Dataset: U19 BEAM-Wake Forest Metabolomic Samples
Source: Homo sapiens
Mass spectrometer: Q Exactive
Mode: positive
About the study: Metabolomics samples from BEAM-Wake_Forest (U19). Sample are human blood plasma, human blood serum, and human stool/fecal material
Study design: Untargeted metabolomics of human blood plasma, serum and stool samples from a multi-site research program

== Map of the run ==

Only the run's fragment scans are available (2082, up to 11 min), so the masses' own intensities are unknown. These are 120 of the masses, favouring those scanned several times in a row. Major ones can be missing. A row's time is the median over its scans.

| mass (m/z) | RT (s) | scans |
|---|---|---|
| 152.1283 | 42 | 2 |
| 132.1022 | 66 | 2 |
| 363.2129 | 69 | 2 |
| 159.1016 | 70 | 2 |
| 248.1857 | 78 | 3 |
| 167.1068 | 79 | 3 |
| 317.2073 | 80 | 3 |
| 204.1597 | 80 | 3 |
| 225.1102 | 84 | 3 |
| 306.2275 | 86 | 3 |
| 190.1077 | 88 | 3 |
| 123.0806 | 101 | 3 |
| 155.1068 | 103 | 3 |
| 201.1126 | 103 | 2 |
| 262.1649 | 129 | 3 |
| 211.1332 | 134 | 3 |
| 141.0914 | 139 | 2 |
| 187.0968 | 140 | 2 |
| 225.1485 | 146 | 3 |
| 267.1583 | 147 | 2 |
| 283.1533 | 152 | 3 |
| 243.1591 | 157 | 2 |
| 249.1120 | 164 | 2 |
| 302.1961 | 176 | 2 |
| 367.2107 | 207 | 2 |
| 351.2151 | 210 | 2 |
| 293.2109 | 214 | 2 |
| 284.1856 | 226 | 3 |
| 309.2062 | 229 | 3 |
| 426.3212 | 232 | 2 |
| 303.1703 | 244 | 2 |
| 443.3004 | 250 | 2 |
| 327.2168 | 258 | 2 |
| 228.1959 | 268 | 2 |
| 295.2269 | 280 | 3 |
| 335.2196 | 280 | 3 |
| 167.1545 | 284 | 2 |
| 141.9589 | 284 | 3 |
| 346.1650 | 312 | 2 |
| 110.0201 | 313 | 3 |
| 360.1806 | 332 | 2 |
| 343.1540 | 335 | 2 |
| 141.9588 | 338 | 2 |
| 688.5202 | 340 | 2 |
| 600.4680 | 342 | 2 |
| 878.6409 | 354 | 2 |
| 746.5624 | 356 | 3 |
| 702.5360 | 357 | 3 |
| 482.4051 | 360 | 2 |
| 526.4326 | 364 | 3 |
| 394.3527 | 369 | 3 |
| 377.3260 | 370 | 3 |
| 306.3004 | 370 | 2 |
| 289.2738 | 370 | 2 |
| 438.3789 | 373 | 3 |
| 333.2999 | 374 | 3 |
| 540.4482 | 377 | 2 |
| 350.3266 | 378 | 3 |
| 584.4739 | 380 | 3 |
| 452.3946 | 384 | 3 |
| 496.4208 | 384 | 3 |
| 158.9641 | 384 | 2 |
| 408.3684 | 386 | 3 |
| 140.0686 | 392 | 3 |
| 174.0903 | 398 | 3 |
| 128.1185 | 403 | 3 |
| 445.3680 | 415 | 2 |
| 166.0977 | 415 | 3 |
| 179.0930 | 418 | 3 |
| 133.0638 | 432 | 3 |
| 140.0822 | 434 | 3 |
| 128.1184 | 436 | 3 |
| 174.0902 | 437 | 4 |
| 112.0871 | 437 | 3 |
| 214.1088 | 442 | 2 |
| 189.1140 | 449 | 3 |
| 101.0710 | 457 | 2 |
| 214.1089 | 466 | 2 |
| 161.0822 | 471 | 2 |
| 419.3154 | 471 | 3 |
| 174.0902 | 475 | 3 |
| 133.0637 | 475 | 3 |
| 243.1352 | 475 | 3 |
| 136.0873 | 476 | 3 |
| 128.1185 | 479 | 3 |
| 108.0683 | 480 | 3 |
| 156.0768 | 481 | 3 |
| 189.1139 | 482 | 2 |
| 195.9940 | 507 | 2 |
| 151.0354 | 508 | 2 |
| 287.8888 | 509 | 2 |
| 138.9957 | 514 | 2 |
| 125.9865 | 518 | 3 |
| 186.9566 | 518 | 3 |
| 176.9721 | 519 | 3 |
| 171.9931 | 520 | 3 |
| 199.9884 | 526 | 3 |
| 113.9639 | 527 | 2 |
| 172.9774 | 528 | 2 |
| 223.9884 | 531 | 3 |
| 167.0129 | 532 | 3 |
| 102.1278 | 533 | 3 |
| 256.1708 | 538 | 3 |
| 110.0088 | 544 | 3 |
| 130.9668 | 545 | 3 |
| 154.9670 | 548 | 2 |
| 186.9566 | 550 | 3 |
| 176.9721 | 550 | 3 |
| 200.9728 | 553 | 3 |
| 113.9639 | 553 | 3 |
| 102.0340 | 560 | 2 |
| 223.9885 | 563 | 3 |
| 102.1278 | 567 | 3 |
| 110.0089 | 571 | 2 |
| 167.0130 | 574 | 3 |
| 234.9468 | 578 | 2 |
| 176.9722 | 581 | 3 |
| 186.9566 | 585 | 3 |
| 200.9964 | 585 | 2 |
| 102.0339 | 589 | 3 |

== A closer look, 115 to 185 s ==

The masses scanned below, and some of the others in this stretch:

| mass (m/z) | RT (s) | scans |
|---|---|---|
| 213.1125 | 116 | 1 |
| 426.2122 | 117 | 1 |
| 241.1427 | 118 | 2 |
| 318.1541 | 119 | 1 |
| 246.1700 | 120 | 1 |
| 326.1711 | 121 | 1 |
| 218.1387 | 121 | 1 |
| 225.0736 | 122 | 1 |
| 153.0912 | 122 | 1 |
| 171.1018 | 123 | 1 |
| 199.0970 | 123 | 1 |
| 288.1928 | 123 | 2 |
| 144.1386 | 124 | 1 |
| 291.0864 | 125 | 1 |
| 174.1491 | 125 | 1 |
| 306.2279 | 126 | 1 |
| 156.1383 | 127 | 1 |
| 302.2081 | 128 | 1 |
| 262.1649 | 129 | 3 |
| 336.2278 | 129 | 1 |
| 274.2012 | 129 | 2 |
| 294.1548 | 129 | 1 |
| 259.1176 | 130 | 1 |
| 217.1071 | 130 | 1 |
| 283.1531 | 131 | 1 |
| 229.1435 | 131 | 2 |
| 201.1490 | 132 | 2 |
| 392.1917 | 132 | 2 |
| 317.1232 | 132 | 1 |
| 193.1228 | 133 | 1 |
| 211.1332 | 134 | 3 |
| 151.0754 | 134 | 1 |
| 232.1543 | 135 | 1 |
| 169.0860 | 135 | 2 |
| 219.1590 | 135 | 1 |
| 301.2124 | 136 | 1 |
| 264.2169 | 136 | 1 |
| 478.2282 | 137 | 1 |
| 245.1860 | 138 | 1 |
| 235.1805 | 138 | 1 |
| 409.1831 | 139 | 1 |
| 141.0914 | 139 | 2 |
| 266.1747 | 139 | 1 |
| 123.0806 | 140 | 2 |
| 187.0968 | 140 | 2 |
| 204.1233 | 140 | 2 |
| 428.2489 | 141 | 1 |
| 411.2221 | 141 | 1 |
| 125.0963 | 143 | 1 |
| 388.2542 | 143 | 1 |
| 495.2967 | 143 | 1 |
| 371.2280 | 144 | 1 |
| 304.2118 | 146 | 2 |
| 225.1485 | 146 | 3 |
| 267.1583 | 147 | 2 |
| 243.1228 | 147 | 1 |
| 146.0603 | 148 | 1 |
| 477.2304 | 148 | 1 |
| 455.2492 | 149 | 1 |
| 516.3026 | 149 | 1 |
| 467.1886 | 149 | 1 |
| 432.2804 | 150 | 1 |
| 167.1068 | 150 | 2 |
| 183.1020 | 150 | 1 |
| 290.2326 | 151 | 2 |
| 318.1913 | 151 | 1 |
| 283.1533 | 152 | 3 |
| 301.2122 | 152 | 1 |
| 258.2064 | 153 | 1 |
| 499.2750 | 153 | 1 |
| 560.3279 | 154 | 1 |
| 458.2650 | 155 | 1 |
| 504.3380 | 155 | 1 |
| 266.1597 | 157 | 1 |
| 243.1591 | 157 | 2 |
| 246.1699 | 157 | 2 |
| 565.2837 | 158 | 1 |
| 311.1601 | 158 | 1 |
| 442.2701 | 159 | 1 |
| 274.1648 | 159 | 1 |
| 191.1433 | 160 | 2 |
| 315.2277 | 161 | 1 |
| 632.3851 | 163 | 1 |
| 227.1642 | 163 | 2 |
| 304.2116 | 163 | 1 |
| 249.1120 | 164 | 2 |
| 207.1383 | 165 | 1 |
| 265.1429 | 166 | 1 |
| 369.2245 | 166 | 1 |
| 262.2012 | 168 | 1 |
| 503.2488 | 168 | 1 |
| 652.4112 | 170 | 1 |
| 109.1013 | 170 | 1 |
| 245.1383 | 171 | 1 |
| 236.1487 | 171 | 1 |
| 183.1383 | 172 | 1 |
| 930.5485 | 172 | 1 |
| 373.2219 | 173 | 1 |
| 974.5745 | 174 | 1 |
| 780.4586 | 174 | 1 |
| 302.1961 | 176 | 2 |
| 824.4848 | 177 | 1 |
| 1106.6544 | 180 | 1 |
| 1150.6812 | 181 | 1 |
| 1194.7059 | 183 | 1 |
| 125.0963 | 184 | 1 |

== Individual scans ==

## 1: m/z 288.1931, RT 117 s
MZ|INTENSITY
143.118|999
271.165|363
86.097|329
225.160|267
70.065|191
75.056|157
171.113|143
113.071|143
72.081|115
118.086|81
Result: C13H26N3O4+; most likely C13H25N3O4 as [M+H]+. No structure assigned. (p = 0.71).
Fragment ions: 70.065 C4H8N+; 72.081 C4H10N+; 75.056 C2H7N2O+; 86.097 C5H12N+; 113.071 C5H9N2O+; 118.086 C5H12NO2+; 143.118 C7H15N2O+; 171.113 C8H15N2O2+; 225.160 C12H21N2O2+ (loss of CH5NO2); 271.165 C13H23N2O4+ (loss of NH3)

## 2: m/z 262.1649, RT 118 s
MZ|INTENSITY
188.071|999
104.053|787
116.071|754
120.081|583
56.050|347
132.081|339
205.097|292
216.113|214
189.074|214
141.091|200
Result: Composition C12H24NO5+; not identified further. This scan alone may not settle the call. (p = 0.91).
Fragment ions: 141.091 C8H13O2+

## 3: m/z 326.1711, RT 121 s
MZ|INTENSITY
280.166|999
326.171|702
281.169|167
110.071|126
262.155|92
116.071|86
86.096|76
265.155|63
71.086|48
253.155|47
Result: C15H24N3O5+; most likely C15H23N3O5 as [M+H]+. No structure assigned. (p = 0.80). Class: Carboxylic acids and derivatives.
Chance of each structure for C15H23N3O5 [M+H]+: O=C(O)CCCCCCCC(=O)NC(Cc1cnc[nH]1)C(=O)O (in silico) 0.20; something else 0.80
Fragment ions: 71.086 C5H11+; 86.096 C5H12N+; 110.071 C5H8N3+; 116.071 C5H10NO2+; 253.155 C13H21N2O3+ (loss of C2H3NO2); 262.155 C14H20N3O2+ (loss of CH2O2 + H2O); 265.155 C14H21N2O3+ (loss of CH3NO2); 280.166 C14H22N3O3+ (loss of CH2O2); 326.171 precursor

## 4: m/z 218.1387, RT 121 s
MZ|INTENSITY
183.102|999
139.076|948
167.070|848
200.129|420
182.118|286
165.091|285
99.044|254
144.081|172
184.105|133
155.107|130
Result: Composition C10H20NO4+; not identified further. (p = 1.00).
Fragment ions: 99.044 C5H7O2+; 139.076 C8H11O2+; 155.107 C9H15O2+ (loss of CH5NO2); 165.091 C10H13O2+ (loss of 2 H2O + NH3); 182.118 C10H16NO2+ (loss of 2 H2O); 183.102 C10H15O3+ (loss of H2O + NH3); 200.129 C10H18NO3+ (loss of H2O)

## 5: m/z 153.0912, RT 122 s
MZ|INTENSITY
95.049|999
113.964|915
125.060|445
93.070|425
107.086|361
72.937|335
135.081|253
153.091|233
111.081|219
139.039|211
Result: Composition C9H13O2+; not identified further. (p = 1.00).
Fragment ions: 93.070 C7H9+ (loss of C2H4O2); 95.049 C6H7O+ (loss of C3H6O); 107.086 C8H11+ (loss of CH2O2); 111.081 C7H11O+ (loss of C2H2O); 125.060 C7H9O2+ (loss of C2H4); 135.081 C9H11O+ (loss of H2O); 153.091 precursor

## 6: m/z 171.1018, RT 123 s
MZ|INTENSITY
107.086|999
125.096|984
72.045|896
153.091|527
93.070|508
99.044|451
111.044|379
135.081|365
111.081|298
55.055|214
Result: Composition C9H15O3+; not identified further. (p = 1.00).
Fragment ions: 55.055 C4H7+; 93.070 C7H9+ (loss of C2H6O3); 99.044 C5H7O2+ (loss of C4H8O); 107.086 C8H11+ (loss of CH2O2 + H2O); 111.044 C6H7O2+ (loss of C3H8O); 111.081 C7H11O+ (loss of C2H4O2); 125.096 C8H13O+ (loss of CH2O2); 135.081 C9H11O+ (loss of 2 H2O); 153.091 C9H13O2+ (loss of H2O)

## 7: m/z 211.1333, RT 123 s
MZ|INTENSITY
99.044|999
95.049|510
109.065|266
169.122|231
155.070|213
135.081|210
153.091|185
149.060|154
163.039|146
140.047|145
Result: C12H19O3+; most likely C12H18O3 as [M+H]+. No structure assigned. (p = 0.89).
Fragment ions: 95.049 C6H7O+; 99.044 C5H7O2+; 109.065 C7H9O+; 135.081 C9H11O+ (loss of C3H8O2); 140.047 C7H8O3+•; 149.060 C9H9O2+; 153.091 C9H13O2+ (loss of C3H6O); 155.070 C8H11O3+ (loss of C4H8); 169.122 C10H17O2+ (loss of C2H2O)

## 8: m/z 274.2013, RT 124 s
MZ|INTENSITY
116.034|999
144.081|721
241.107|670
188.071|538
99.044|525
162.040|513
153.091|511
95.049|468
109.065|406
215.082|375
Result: Best ion formula, uncertain: C14H28NO4+. This scan alone may not settle the call. (p = 0.81).
Fragment ions: 95.049 C6H7O+; 99.044 C5H7O2+; 109.065 C7H9O+; 116.034 C4H6NO3+; 144.081 C10H10N+

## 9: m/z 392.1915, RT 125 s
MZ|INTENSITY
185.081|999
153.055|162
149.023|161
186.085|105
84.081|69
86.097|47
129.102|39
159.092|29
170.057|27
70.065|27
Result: C17H30NO9+; most likely C17H26O9 as [M+NH4]+. No structure assigned. (p = 0.82).
Fragment ions: 149.023 C8H5O3+; 153.055 C8H9O3+; 185.081 C9H13O4+

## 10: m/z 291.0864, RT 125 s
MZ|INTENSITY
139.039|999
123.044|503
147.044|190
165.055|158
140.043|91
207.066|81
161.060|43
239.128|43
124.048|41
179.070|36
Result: Putatively epicatechin (C15H14O6, [M+H]+): Oc1cc(O)c2c(c1)OC(c1ccc(O)c(O)c1)C(O)C2 Ambiguous: 3`,4,4`,5,7-Pentahydroxyflavan (Oc1cc(O)c2c(c1)OC(c1ccc(O)c(O)c1)CC2O) fits too. (Phenylpropanoids and polyketides > Flavonoids).
Fragment ions: 123.044 C7H7O2+; 139.039 C7H7O3+; 147.044 C9H7O2+; 161.060 C10H9O2+; 165.055 C9H9O3+; 179.070 C10H11O3+; 207.066 C11H11O4+ (loss of C4H4O2)

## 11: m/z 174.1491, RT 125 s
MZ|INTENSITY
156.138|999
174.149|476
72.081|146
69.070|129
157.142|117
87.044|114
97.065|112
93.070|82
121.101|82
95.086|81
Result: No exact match. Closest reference: Allyl hexanoate, C=CCOC(=O)CCCCC ([M+H]+ 157.1223), shifted by +17.0265 (+H3N). (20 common, 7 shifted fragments) Ion formula C9H20NO2+. The link is tentative.
Fragment ions: 69.070 C5H9+; 72.081 C4H10N+; 87.044 C4H7O2+ (loss of C5H13N); 93.070 C7H9+; 95.086 C7H11+; 97.065 C6H9O+; 121.101 C9H13+ (loss of 2 H2O + NH3); 156.138 C9H18NO+ (loss of H2O); 174.149 precursor

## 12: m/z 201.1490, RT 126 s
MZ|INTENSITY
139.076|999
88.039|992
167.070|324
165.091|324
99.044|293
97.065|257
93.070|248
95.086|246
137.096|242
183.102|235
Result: C11H21O3+; most likely C11H20O3 as [M+H]+. No structure assigned. (p = 0.87).
Fragment ions: 93.070 C7H9+; 95.086 C7H11+; 97.065 C6H9O+; 99.044 C5H7O2+; 137.096 C9H13O+; 139.076 C8H11O2+

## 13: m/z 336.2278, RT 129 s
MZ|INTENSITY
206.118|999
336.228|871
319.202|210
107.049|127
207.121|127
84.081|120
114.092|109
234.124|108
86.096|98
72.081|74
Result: C18H30N3O3+; most likely C18H29N3O3 as [M+H]+. No structure assigned. (p = 0.89). Class: Phenols.
Chance of each structure for C18H29N3O3 [M+H]+: CC(=O)NCCCCNCCCNC(=O)CCc1ccc(O)cc1 (in silico) 0.20; something else 0.80
Fragment ions: 72.081 C4H10N+; 84.081 C5H10N+; 86.096 C5H12N+; 107.049 C7H7O+; 114.092 C6H12NO+; 206.118 C12H16NO2+; 234.124 C12H16N3O2+; 319.202 C18H27N2O3+ (loss of NH3); 336.228 precursor

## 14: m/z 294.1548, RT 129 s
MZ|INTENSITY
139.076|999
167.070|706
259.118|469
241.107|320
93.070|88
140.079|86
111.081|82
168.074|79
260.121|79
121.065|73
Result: Composition C12H24NO7+; not identified further. (p = 0.99).
Fragment ions: 93.070 C7H9+; 111.081 C7H11O+; 121.065 C8H9O+; 139.076 C8H11O2+; 167.070 C9H11O3+; 241.107 C12H17O5+ (loss of 2 H2O + NH3); 259.118 C12H19O6+ (loss of H2O + NH3)

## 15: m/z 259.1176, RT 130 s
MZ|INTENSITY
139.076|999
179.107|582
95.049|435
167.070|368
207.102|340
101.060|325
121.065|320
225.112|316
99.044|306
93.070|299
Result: Level 4: C12H19O6+.
Fragment ions: 93.070 C7H9+; 95.049 C6H7O+; 99.044 C5H7O2+; 101.060 C5H9O2+; 121.065 C8H9O+; 139.076 C8H11O2+; 167.070 C9H11O3+ (loss of C3H8O3); 179.107 C11H15O2+ (loss of CH4O4)

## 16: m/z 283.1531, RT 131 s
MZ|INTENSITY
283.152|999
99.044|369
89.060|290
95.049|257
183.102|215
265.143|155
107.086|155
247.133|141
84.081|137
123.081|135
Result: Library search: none. No confident formula. Mass differences fit H2O to 265.143, 2 H2O to 247.133. Fragments with one fitting formula: 123.081 C8H11O+, 107.086 C8H11+, 99.044 C5H7O2+, 95.049 C6H7O+, 89.060 C4H9O2+, 84.081 C5H10N+. Possible markers: 89.060 (polyethylene glycol unit), 84.081 (lysine or pipecolate immonium).

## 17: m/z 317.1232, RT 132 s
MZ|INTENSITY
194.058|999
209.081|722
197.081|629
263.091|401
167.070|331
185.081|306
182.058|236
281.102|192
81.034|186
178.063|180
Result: C14H21O8+; most likely C14H20O8 as [M+H]+. No structure assigned. (p = 0.94).
Fragment ions: 81.034 C5H5O+; 167.070 C9H11O3+; 178.063 C10H10O3+•; 182.058 C9H10O4+•; 185.081 C9H13O4+; 194.058 C10H10O4+•; 197.081 C10H13O4+; 209.081 C11H13O4+; 263.091 C14H15O5+ (loss of 3 H2O); 281.102 C14H17O6+ (loss of 2 H2O)

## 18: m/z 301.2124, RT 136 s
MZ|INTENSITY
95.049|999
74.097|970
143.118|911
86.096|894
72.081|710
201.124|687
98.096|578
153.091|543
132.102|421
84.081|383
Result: Best ion formula, uncertain: C15H29N2O4+. (p = 0.68).
Chance of each structure: Alpha-hydroxy-metoprolol, COCC(O)c1ccc(OCC(O)CNC(C)C)cc1 as [M+NH4]+ 0.07; CCN(CC)CC1OCC(NC(=O)C2CCOCC2)C1O as [M+H]+ 0.03; something else 0.90
Fragment ions: 72.081 C4H10N+; 74.097 C4H12N+; 84.081 C5H10N+; 86.096 C5H12N+; 95.049 C6H7O+; 98.096 C6H12N+; 132.102 C6H14NO2+; 143.118 C7H15N2O+; 153.091 C9H13O2+; 201.124 C9H17N2O3+

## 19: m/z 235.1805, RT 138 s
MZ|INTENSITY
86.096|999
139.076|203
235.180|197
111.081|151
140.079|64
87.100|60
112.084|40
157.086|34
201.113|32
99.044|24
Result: C14H23N2O+; most likely C14H22N2O as [M+H]+. No structure assigned. (p = 0.94).
Fragment ions: 86.096 C5H12N+; 111.081 C7H11O+; 235.180 precursor

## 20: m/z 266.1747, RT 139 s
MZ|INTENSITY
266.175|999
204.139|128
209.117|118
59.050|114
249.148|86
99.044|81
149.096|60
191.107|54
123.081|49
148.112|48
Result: Composition C15H24NO3+; not identified further. (p = 0.99).
Fragment ions: 59.050 C3H7O+; 99.044 C5H7O2+; 123.081 C8H11O+; 148.112 C10H14N+; 149.096 C10H13O+; 191.107 C12H15O2+ (loss of C3H9NO); 204.139 C13H18NO+ (loss of C2H6O2); 209.117 C12H17O3+ (loss of C3H7N); 249.148 C15H21O3+ (loss of NH3); 266.175 precursor

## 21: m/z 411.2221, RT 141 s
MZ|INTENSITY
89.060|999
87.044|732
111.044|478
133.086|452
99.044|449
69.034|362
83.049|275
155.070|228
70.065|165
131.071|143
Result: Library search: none. No confident formula. Fragments with one fitting formula: 155.070 C8H11O3+, 133.086 C6H13O3+, 131.071 C6H11O3+, 111.044 C6H7O2+, 99.044 C5H7O2+, 89.060 C4H9O2+, 87.044 C4H7O2+, 83.049 C5H7O+, 70.065 C4H8N+, 69.034 C4H5O+. Possible markers: 133.086 (polyethylene glycol unit), 89.060 (polyethylene glycol unit), 70.065 (proline immonium).

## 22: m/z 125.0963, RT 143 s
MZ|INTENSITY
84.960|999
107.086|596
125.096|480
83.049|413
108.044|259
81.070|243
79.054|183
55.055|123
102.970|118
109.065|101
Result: C8H13O+; most likely C8H12O as [M+H]+. No structure assigned. (p = 0.75).
Fragment ions: 55.055 C4H7+ (loss of C4H6O); 79.054 C6H7+ (loss of C2H6O); 81.070 C6H9+ (loss of C2H4O); 83.049 C5H7O+ (loss of C3H6); 107.086 C8H11+ (loss of H2O); 109.065 C7H9O+ (loss of CH4); 125.096 precursor

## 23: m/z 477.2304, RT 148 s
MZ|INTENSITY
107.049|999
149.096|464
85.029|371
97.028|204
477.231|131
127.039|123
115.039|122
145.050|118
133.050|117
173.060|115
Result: Composition C20H38NaO11+; not identified further. This ion alone may not settle the call. (p = 0.93).
Fragment ions: 85.029 C4H5O2+; 97.028 C5H5O2+; 107.049 C7H7O+; 115.039 C5H7O3+; 127.039 C6H7O3+; 133.050 C5H9O4+; 145.050 C6H9O4+; 149.096 C10H13O+; 173.060 C11H9O2+; 477.231 precursor

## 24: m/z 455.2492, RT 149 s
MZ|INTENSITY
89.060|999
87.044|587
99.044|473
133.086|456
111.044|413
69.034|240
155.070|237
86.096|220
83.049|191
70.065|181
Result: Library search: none. No confident formula. Fragments with one fitting formula: 155.070 C8H11O3+, 133.086 C6H13O3+, 111.044 C6H7O2+, 99.044 C5H7O2+, 89.060 C4H9O2+, 87.044 C4H7O2+, 86.096 C5H12N+, 83.049 C5H7O+, 70.065 C4H8N+, 69.034 C4H5O+. Possible markers: 133.086 (polyethylene glycol unit), 89.060 (polyethylene glycol unit), 86.096 (leucine or isoleucine immonium).

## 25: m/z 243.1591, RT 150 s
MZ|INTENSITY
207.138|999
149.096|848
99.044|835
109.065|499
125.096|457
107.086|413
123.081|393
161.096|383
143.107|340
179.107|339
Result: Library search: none. No confident formula. Mass differences fit 2 H2O to 207.138. Fragments with one fitting formula: 143.107 C8H15O2+, 125.096 C8H13O+, 123.081 C8H11O+, 109.065 C7H9O+, 107.086 C8H11+, 99.044 C5H7O2+.

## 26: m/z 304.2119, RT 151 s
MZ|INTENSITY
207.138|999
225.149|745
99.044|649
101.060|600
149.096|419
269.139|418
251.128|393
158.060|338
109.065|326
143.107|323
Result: Best ion formula, uncertain: C15H30NO5+. (p = 0.59).
Fragment ions: 99.044 C5H7O2+; 101.060 C5H9O2+; 109.065 C7H9O+; 143.107 C8H15O2+; 149.096 C10H13O+; 207.138 C13H19O2+; 225.149 C13H21O3+

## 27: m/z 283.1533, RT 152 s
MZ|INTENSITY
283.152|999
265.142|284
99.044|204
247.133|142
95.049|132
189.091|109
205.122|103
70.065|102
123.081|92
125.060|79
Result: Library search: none. No confident formula. Mass differences fit H2O to 265.142, 2 H2O to 247.133. Fragments with one fitting formula: 125.060 C7H9O2+, 123.081 C8H11O+, 99.044 C5H7O2+, 95.049 C6H7O+, 70.065 C4H8N+. Possible markers: 70.065 (proline immonium).

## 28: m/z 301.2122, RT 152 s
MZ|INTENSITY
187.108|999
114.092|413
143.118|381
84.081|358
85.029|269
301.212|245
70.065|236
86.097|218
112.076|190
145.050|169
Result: Best ion formula, uncertain: C15H29N2O4+. (p = 0.83).
Fragment ions: 70.065 C4H8N+; 84.081 C5H10N+; 85.029 C4H5O2+; 86.097 C5H12N+; 112.076 C6H10NO+; 114.092 C6H12NO+; 143.118 C7H15N2O+; 145.050 C6H9O4+; 187.108 C8H15N2O3+; 301.212 precursor

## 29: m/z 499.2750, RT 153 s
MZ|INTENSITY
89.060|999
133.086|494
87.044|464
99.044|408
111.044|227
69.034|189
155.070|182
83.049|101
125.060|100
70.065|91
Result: C22H43O12+; most likely C22H42O12 as [M+H]+. No structure assigned. (p = 0.92).
Chance of each structure for C22H42O12 [M+H]+: OCCOCCOCCOCCOC1COC2C(OCCOCCOCCOCCO)COC12 0.43; O=C(CCCCC(=O)OCCOCCOCCOCCO)OCCOCCOCCOCCO 0.11; something else 0.46
Fragment ions: 69.034 C4H5O+; 83.049 C5H7O+; 87.044 C4H7O2+; 89.060 C4H9O2+; 99.044 C5H7O2+; 111.044 C6H7O2+; 125.060 C7H9O2+; 133.086 C6H13O3+; 155.070 C8H11O3+

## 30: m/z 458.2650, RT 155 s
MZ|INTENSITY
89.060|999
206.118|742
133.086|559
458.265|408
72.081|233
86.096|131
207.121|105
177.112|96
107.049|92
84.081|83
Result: Best formula C25H35N3O5 as [M+H]+; not identified further.
Fragment ions: 72.081 C4H10N+; 84.081 C5H10N+; 86.096 C5H12N+; 107.049 C7H7O+; 206.118 C12H16NO2+; 458.265 precursor

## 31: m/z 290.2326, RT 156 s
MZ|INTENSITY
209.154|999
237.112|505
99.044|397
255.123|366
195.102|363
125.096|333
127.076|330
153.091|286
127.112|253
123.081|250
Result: Best ion formula, uncertain: C15H32NO4+. (p = 0.61).
Fragment ions: 99.044 C5H7O2+; 123.081 C8H11O+; 125.096 C8H13O+; 127.076 C7H11O2+; 127.112 C8H15O+; 153.091 C9H13O2+; 209.154 C13H21O2+

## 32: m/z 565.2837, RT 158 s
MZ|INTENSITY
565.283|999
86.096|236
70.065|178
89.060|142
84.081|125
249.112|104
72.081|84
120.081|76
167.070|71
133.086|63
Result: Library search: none. No confident formula. Fragments with one fitting formula: 133.086 C6H13O3+, 120.081 C8H10N+, 89.060 C4H9O2+, 86.096 C5H12N+, 84.081 C5H10N+, 72.081 C4H10N+, 70.065 C4H8N+. Possible markers: 133.086 (polyethylene glycol unit), 120.081 (phenylalanine immonium), 89.060 (polyethylene glycol unit).

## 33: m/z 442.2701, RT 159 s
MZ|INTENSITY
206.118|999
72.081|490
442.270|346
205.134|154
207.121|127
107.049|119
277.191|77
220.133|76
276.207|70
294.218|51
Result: C25H36N3O4+; most likely C25H35N3O4 as [M+H]+. No structure assigned. (p = 0.95). Class: Phenols.
Chance of each structure for C25H35N3O4 [M+H]+: NCCCCN(CCCNC(=O)CCc1ccc(O)cc1)C(=O)CCc1ccc(O)cc1 (in silico) 0.17; O=C(CCc1ccc(O)cc1)NCCCCNCCCNC(=O)CCc1ccc(O)cc1 (in silico) 0.03; something else 0.80
Fragment ions: 72.081 C4H10N+; 107.049 C7H7O+; 205.134 C12H17N2O+; 206.118 C12H16NO2+; 220.133 C13H18NO2+; 276.207 C16H26N3O+; 277.191 C16H25N2O2+; 294.218 C16H28N3O2+; 442.270 precursor

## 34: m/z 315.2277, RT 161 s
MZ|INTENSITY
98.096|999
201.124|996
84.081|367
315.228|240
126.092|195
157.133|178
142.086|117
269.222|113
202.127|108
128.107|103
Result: Best ion formula, uncertain: C16H31N2O4+. (p = 0.77).
Fragment ions: 84.081 C5H10N+; 98.096 C6H12N+; 126.092 C7H12NO+; 128.107 C7H14NO+; 142.086 C7H12NO2+; 157.133 C8H17N2O+; 201.124 C9H17N2O3+; 269.222 C15H29N2O2+ (loss of CH2O2); 315.228 precursor

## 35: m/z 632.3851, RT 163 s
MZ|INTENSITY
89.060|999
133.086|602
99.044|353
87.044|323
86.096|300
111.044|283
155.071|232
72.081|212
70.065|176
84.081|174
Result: Best ion formula, uncertain: C28H58NO14+. This ion alone may not settle the call. (p = 0.54).
Fragment ions: 70.065 C4H8N+; 72.081 C4H10N+; 84.081 C5H10N+; 86.096 C5H12N+; 87.044 C4H7O2+; 89.060 C4H9O2+; 99.044 C5H7O2+; 111.044 C6H7O2+; 133.086 C6H13O3+; 155.071 C8H11O3+

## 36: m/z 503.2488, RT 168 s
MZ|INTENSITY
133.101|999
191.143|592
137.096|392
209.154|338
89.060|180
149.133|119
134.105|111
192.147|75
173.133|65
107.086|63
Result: Composition C24H39O11+; not identified further. (p = 1.00). Class: Fatty Acyls.
Fragment ions: 89.060 C4H9O2+; 107.086 C8H11+; 133.101 C10H13+; 137.096 C9H13O+; 149.133 C11H17+; 173.133 C13H17+; 191.143 C13H19O+; 209.154 C13H21O2+

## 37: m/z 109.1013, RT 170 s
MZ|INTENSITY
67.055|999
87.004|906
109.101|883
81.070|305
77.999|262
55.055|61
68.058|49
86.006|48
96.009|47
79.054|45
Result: Composition C8H13+; not identified further. May be an in-source fragment. (p = 1.00).
Fragment ions: 55.055 C4H7+ (loss of C4H6); 67.055 C5H7+ (loss of C3H6); 79.054 C6H7+ (loss of C2H6); 81.070 C6H9+ (loss of C2H4); 109.101 precursor

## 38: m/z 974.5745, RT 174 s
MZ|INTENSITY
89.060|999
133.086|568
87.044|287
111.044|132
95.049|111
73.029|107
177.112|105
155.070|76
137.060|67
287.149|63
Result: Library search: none. No confident formula. Fragments with one fitting formula: 155.070 C8H11O3+, 137.060 C8H9O2+, 133.086 C6H13O3+, 111.044 C6H7O2+, 95.049 C6H7O+, 89.060 C4H9O2+, 87.044 C4H7O2+, 73.029 C3H5O2+. Possible markers: 133.086 (polyethylene glycol unit), 89.060 (polyethylene glycol unit).

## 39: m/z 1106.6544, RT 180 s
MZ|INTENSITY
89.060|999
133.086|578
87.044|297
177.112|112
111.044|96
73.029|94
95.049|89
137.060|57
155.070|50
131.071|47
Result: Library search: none. No confident formula. Fragments with one fitting formula: 155.070 C8H11O3+, 137.060 C8H9O2+, 133.086 C6H13O3+, 111.044 C6H7O2+, 95.049 C6H7O+, 89.060 C4H9O2+, 87.044 C4H7O2+, 73.029 C3H5O2+. Possible markers: 133.086 (polyethylene glycol unit), 89.060 (polyethylene glycol unit).

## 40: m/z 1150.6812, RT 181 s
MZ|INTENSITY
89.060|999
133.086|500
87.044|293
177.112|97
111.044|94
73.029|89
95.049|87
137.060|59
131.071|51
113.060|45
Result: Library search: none. No confident formula. Fragments with one fitting formula: 137.060 C8H9O2+, 133.086 C6H13O3+, 131.071 C6H11O3+, 111.044 C6H7O2+, 95.049 C6H7O+, 89.060 C4H9O2+, 87.044 C4H7O2+, 73.029 C3H5O2+. Possible markers: 133.086 (polyethylene glycol unit), 89.060 (polyethylene glycol unit).

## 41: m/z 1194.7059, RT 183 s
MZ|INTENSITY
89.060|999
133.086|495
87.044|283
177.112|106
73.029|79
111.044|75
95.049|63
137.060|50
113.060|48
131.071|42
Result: C52H108NO28+; most likely C26H52O14 as [2M+NH4]+. No structure assigned. This ion alone may not settle the call. (p = 0.90).
Fragment ions: 73.029 C3H5O2+; 87.044 C4H7O2+; 89.060 C4H9O2+; 95.049 C6H7O+; 111.044 C6H7O2+; 113.060 C6H9O2+; 131.071 C6H11O3+; 133.086 C6H13O3+; 137.060 C8H9O2+; 177.112 C8H17O4+

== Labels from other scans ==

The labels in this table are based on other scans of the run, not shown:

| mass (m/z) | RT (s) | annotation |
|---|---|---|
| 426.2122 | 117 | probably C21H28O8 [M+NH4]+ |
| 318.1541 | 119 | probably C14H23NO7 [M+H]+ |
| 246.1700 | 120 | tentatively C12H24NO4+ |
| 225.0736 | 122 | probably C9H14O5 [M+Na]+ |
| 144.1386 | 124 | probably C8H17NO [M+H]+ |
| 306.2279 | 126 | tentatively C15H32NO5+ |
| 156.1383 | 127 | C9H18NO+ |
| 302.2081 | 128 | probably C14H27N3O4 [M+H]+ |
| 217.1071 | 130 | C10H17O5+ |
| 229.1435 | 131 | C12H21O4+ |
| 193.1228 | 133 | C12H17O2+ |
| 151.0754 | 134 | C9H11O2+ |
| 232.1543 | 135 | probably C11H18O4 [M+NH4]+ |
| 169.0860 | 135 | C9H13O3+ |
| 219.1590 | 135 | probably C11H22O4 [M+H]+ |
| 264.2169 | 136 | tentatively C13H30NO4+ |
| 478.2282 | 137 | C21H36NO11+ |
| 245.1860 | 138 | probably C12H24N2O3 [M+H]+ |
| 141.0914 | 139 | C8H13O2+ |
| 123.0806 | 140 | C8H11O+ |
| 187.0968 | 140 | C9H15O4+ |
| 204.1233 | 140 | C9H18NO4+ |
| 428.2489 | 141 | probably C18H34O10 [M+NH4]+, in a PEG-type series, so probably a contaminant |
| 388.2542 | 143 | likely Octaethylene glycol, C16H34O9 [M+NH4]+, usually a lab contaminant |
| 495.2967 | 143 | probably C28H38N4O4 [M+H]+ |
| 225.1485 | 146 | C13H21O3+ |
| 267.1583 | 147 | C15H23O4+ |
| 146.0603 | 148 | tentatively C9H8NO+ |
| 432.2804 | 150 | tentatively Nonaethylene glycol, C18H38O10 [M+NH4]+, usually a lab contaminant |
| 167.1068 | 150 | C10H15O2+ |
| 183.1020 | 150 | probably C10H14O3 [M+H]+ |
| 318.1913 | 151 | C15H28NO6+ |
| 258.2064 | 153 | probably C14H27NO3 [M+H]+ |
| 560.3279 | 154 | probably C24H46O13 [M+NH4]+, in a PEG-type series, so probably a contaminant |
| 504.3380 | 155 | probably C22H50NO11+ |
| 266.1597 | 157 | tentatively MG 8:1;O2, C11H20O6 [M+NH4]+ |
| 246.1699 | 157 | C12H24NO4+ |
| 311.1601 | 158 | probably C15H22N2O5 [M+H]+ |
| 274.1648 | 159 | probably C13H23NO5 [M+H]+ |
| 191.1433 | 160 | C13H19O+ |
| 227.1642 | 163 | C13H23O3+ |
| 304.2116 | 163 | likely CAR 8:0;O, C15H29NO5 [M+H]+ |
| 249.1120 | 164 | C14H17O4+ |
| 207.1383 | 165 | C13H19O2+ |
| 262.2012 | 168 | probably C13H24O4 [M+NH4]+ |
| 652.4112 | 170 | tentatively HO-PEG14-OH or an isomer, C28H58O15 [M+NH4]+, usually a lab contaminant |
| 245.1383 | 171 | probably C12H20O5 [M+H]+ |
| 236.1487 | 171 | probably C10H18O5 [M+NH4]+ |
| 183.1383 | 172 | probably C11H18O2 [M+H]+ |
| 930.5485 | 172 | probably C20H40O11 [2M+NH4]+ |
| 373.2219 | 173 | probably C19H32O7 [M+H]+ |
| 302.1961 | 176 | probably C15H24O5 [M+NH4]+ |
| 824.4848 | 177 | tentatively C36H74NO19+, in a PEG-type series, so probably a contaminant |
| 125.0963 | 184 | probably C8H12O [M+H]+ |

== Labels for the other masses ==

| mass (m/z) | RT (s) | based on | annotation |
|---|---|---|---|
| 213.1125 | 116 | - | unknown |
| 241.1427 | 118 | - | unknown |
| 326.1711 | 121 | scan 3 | probably C15H23N3O5 [M+H]+ |
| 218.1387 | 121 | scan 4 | C10H20NO4+ |
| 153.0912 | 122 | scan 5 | C9H13O2+ |
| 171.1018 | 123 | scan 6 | C9H15O3+ |
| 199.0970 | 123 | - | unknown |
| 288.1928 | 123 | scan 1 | probably C13H25N3O4 [M+H]+ |
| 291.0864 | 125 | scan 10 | putatively epicatechin or an isomer, C15H14O6 [M+H]+ |
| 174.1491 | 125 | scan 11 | C9H20NO2+ |
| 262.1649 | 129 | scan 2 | probably C12H24NO5+ |
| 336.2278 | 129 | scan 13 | probably C18H29N3O3 [M+H]+ |
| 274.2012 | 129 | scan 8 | tentatively C14H28NO4+ |
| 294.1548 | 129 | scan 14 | C12H24NO7+ |
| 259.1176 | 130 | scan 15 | C12H19O6+ |
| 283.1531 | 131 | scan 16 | unknown |
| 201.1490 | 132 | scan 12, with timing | probably [M+H-H2O]+ of the molecule that gives 219.1590 (C11H22O4) |
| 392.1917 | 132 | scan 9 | probably C17H26O9 [M+NH4]+ |
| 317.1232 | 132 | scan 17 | probably C14H20O8 [M+H]+ |
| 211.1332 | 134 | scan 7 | probably C12H18O3 [M+H]+ |
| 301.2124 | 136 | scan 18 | tentatively C15H29N2O4+ |
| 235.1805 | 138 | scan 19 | probably C14H22N2O [M+H]+ |
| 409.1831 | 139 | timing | probably [M+K]+ of the molecule that gives 388.2542 (likely Octaethylene glycol), usually a lab contaminant |
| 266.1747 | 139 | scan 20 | C15H24NO3+ |
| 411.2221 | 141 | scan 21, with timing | probably [M+H]+ of the molecule that gives 428.2489 (C18H34O10), in a PEG-type series, so probably a contaminant |
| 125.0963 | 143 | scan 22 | probably C8H12O [M+H]+ |
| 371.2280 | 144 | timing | probably [M+H]+ of the molecule that gives 388.2542 (likely Octaethylene glycol), usually a lab contaminant |
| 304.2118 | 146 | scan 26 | tentatively C15H30NO5+ |
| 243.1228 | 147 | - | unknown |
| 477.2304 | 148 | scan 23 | probably C20H38NaO11+ |
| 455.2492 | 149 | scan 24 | unknown |
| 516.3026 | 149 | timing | probably [M+NH4]+ of the molecule that gives 499.2750 (C22H42O12) |
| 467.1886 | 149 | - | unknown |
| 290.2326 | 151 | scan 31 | tentatively C15H32NO4+ |
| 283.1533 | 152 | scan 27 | unknown |
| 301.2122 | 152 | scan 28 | tentatively C15H29N2O4+ |
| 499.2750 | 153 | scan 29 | probably C22H42O12 [M+H]+ |
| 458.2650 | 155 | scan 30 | probably C25H35N3O5 [M+H]+ |
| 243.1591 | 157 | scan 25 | unknown |
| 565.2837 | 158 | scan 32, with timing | probably [M+Na]+ of the molecule that gives 560.3279 (C24H46O13), in a PEG-type series, so probably a contaminant |
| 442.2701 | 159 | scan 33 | probably C25H35N3O4 [M+H]+ |
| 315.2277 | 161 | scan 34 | tentatively C16H31N2O4+ |
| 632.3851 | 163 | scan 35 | tentatively C28H58NO14+ |
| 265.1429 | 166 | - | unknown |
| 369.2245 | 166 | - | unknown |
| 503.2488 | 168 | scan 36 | C24H39O11+ |
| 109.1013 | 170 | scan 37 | C8H13+ |
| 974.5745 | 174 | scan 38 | unknown |
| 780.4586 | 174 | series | likely an ethoxylated polymer, in a series with steps of C2H4O |
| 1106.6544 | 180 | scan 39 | unknown |
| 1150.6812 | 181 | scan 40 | unknown |
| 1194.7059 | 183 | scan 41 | probably C26H52O14 [2M+NH4]+ |

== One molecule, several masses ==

- At 135 s, 2 masses probably come from one molecule, C11H22O4: 219.1590 [M+H]+ and 201.1490 [M+H-H2O]+.
- At 141 s, 2 masses probably come from one molecule, C18H34O10, in a PEG-type series, so probably a contaminant: 428.2489 [M+NH4]+ and 411.2221 [M+H]+.
- At 143 s, 3 masses probably come from one molecule, likely Octaethylene glycol (C16H34O9), usually a lab contaminant: 388.2542 [M+NH4]+, 371.2280 [M+H]+ and 409.1831 [M+K]+.
- At 153 s, 2 masses probably come from one molecule, C22H42O12: 499.2750 [M+H]+ and 516.3026 [M+NH4]+.
- At 154 s, 2 masses probably come from one molecule, C24H46O13, in a PEG-type series, so probably a contaminant: 560.3279 [M+NH4]+ and 565.2837 [M+Na]+.